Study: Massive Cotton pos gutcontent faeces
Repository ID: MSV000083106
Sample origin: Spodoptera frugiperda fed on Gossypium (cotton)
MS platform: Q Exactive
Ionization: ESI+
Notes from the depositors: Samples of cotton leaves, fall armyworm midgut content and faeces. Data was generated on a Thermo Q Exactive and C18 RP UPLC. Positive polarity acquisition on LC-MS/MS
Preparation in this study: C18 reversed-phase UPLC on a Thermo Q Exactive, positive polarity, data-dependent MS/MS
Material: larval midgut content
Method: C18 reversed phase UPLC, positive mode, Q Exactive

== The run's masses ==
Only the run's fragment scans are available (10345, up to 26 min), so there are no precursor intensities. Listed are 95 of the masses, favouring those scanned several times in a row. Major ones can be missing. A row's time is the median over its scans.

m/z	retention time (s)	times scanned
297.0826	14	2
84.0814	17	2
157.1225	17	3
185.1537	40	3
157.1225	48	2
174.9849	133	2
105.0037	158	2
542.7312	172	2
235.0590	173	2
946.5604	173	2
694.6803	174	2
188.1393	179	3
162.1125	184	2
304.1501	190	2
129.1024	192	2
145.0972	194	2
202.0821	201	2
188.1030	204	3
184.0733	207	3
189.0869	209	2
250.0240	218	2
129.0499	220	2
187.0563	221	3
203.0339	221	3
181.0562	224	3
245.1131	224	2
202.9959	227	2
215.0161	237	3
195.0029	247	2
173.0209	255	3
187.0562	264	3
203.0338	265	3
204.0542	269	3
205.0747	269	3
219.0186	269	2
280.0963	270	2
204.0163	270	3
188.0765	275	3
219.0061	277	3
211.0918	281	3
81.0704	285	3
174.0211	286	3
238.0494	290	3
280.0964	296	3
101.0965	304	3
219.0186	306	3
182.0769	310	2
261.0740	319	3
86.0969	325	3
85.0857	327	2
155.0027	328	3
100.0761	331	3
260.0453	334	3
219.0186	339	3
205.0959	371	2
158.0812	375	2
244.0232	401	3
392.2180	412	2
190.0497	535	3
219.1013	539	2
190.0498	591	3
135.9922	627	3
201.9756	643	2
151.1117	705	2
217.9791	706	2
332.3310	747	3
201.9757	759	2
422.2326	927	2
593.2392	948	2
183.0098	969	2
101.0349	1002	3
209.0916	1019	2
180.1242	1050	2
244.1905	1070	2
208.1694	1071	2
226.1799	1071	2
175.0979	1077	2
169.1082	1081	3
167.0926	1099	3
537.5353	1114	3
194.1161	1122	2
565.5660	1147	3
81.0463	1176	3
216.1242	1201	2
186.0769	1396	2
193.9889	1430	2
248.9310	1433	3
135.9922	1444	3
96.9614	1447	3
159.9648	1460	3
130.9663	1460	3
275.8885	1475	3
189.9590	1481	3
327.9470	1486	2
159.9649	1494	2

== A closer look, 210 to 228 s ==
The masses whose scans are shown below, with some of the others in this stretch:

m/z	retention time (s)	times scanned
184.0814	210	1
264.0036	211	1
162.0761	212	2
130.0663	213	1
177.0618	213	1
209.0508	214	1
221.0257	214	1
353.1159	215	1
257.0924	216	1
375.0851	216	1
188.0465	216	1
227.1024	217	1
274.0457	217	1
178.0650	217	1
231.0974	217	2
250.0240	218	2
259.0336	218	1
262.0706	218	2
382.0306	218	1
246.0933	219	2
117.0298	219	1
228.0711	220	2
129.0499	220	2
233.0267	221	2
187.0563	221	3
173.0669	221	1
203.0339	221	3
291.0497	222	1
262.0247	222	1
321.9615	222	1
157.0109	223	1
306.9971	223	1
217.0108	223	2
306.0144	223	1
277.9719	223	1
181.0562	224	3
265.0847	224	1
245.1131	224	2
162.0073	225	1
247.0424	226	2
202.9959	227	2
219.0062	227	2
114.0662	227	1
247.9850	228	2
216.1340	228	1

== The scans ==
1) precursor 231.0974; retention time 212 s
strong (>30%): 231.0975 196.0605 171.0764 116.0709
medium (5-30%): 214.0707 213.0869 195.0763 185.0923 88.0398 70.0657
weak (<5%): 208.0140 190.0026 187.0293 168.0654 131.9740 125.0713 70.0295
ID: [M+H]+ of C9H14N2O5; a weak lead is Aspartyl-proline, NC(CC(=O)O)C(=O)N1CCCC1C(=O)O or something close to it. Likely class: Carboxylic acids and derivatives.
Assigned peaks:
70.0657 = C4H8N+
88.0398 = C3H6NO2+
116.0709 = C5H10NO2+
125.0713 = C6H9N2O+
168.0654 = C8H10NO3+ loss of CH5NO2
171.0764 = C7H11N2O3+ loss of C2H4O2
185.0923 = C8H13N2O3+ loss of CH2O2
195.0763 = C9H11N2O3+ loss of 2 H2O
196.0605 = C9H10NO4+ loss of H2O + NH3
213.0869 = C9H13N2O4+ loss of H2O
231.0975 = C9H15N2O5+ (precursor)

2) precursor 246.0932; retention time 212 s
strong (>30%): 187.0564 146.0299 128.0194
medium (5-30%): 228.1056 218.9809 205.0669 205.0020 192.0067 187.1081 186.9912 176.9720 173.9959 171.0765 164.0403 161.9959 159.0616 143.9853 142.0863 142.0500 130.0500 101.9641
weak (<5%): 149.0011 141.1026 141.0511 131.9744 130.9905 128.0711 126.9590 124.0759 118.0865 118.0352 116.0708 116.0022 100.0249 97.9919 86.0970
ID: No formula scored well. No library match.

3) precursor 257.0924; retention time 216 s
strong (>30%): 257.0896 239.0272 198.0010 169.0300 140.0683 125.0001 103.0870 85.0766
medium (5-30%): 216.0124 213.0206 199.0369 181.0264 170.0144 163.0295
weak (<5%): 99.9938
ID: Fragments with one fitting formula: 103.0870 C4H11N2O+, 85.0766 C4H9N2+. No formula scored well. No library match.

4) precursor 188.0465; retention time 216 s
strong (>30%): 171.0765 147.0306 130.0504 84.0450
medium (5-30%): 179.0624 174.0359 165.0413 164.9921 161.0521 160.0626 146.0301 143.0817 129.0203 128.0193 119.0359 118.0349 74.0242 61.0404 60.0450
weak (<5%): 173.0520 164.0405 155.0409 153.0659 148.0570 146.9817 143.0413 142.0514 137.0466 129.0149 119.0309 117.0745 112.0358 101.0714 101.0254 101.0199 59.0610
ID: Fragments with one fitting formula: 119.0359 C5H3N4+, 84.0450 C4H6NO+, 74.0242 C2H4NO2+, 60.0450 C2H6NO+. Possible markers: 84.0450 (glutamate or glutamine fragment). No formula scored well. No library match.

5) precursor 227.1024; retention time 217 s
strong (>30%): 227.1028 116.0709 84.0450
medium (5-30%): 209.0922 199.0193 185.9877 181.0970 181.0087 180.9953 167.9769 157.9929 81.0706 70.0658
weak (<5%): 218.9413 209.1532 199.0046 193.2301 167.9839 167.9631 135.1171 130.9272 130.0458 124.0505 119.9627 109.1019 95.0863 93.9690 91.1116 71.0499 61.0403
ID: Ion C10H15N2O4+, likely [M+H]+ of C10H14N2O4; structure open. Likely class: Carboxylic acids and derivatives.
Assigned peaks:
70.0658 = C4H8N+
71.0499 = C4H7O+
81.0706 = C6H9+
84.0450 = C4H6NO+
95.0863 = C7H11+
116.0709 = C5H10NO2+
181.0970 = C9H13N2O2+ loss of CH2O2
209.0922 = C10H13N2O3+ loss of H2O
227.1028 = C10H15N2O4+ (precursor)

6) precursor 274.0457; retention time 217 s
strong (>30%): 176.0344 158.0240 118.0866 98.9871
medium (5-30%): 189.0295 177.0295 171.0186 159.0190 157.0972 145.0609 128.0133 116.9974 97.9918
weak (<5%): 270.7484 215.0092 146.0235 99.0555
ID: No formula scored well. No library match.

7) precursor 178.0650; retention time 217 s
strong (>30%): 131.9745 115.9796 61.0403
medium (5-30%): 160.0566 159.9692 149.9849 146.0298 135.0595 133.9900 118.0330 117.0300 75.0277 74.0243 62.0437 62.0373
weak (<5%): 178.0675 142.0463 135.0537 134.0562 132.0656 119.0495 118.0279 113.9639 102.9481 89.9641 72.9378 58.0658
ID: Composition C4H9N4O4+; not identified further. The selected precursor is its M+1 isotope peak.

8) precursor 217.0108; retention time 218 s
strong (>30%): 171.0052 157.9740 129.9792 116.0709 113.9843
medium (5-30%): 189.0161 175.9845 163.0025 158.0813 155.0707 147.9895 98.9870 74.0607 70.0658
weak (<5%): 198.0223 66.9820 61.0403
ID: Likely calcium adduct ion: CaC3H10N2O5Na+. A better scan would help confirm this.

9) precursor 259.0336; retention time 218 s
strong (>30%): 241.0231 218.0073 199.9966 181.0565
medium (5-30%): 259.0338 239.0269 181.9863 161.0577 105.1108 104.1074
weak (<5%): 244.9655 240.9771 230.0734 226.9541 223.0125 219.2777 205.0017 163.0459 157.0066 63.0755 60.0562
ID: Losses from the precursor: H2O to 241.0231. No formula scored well. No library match.

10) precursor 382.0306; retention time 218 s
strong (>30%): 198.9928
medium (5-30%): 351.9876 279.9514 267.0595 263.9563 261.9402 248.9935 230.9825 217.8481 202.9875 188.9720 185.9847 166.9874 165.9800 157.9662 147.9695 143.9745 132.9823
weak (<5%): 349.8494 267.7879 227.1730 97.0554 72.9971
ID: Reads as inorganic or metal-containing ion.

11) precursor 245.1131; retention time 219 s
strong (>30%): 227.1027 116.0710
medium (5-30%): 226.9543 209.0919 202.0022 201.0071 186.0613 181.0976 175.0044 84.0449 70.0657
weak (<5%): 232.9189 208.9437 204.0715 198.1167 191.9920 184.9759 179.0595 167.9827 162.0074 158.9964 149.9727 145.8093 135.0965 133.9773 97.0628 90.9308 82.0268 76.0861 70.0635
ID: [M+H]+ of C10H16N2O5; a weak lead is Glu-Pro, NC(CCC(=O)O)C(=O)N1CCCC1C(=O)O or something close to it. Likely class: Carboxylic acids and derivatives.
Assigned peaks:
70.0657 = C4H8N+
84.0449 = C4H6NO+
116.0710 = C5H10NO2+
181.0976 = C9H13N2O2+ loss of CH2O2 + H2O
209.0919 = C10H13N2O3+ loss of 2 H2O
227.1027 = C10H15N2O4+ loss of H2O

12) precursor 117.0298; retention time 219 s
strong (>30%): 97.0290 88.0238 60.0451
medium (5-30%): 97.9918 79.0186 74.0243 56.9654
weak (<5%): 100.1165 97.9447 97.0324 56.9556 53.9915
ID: Tentative composition C3H5N2O3+. Possibly formed in the source. Some main peaks are unassigned, so the spectrum may be mixed.

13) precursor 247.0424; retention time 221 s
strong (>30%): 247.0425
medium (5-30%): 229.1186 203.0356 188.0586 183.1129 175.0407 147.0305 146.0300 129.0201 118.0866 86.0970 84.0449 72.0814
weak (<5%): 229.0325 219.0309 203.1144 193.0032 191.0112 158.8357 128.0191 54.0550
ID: Losses from the precursor: H2O to 229.0325. Fragments with one fitting formula: 84.0449 C4H6NO+. Possible markers: 84.0449 (glutamate or glutamine fragment). No formula scored well. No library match.

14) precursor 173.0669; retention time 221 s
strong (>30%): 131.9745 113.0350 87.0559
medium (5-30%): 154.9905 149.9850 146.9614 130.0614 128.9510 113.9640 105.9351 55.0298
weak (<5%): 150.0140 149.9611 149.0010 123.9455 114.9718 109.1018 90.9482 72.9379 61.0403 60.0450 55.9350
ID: Ion C5H9N4O3+, likely [M+H]+ of C5H8N4O3; structure open. Some main peaks are unassigned, so the spectrum may be mixed.

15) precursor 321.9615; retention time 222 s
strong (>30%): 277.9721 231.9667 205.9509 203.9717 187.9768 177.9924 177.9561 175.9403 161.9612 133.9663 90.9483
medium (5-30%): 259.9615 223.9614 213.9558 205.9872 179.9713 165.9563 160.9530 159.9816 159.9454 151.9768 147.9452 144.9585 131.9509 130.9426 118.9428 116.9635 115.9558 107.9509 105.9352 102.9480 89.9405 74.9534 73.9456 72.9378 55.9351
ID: Reads as inorganic or metal-containing ion.

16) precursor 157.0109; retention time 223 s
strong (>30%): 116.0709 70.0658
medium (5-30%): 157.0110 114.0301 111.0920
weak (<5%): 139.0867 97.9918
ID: No formula scored well. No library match.

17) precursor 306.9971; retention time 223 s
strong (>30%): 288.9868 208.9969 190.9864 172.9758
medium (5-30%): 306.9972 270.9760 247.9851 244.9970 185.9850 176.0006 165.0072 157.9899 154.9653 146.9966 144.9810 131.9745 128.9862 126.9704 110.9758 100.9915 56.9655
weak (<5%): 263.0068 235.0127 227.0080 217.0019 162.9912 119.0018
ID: Likely calcium adduct ion: CaC8H11O10+.

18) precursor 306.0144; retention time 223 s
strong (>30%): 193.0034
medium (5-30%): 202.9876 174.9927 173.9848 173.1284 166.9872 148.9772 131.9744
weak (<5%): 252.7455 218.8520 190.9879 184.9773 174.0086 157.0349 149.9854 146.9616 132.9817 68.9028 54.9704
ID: Likely iron adduct ion: FeC8H14N2O7+.

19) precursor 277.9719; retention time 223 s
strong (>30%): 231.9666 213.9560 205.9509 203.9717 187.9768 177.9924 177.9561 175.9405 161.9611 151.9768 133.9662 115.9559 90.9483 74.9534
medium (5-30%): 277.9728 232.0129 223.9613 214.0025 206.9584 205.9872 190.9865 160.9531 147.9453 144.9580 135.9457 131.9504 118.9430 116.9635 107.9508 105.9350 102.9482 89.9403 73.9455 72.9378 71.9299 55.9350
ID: Reads as inorganic or metal-containing ion.

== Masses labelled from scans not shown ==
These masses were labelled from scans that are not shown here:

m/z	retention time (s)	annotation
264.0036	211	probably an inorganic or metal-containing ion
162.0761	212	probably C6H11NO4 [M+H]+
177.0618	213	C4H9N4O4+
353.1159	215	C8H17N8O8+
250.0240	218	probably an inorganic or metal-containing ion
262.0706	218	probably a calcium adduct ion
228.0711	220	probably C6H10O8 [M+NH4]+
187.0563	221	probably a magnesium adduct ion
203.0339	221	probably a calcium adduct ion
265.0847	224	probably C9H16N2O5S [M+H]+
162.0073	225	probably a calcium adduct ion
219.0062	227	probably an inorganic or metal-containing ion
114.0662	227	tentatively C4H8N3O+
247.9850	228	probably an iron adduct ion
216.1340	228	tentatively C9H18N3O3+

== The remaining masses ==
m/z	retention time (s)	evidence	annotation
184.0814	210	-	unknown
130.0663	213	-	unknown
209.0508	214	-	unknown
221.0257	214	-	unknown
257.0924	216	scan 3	unknown
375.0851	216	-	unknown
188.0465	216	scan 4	unknown
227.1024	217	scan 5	probably C10H14N2O4 [M+H]+
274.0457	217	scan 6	unknown
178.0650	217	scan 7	perhaps an isotope peak of C4H9N4O4+
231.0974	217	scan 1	tentatively Aspartyl-proline or an isomer, C9H14N2O5 [M+H]+
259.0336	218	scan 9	unknown
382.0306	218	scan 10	probably an inorganic or metal-containing ion
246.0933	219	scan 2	unknown
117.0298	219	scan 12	tentatively C3H5N2O3+ (the spectrum may be mixed)
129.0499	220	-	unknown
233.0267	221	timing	probably [M+Na]+ of the molecule that gives 228.0711 (C6H10O8)
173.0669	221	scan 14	probably C5H8N4O3 [M+H]+ (the spectrum may be mixed)
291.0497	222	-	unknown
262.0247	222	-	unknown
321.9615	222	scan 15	probably an inorganic or metal-containing ion
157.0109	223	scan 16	unknown
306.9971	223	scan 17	probably a calcium adduct ion
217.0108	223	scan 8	probably a calcium adduct ion
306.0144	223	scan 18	probably an iron adduct ion
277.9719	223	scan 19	probably an inorganic or metal-containing ion
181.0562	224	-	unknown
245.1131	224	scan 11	tentatively Glu-Pro or an isomer, C10H16N2O5 [M+H]+
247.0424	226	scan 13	unknown
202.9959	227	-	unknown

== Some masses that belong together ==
- At 220 s, 2 masses probably come from one molecule, C6H10O8: 228.0711 [M+NH4]+ and 233.0267 [M+Na]+.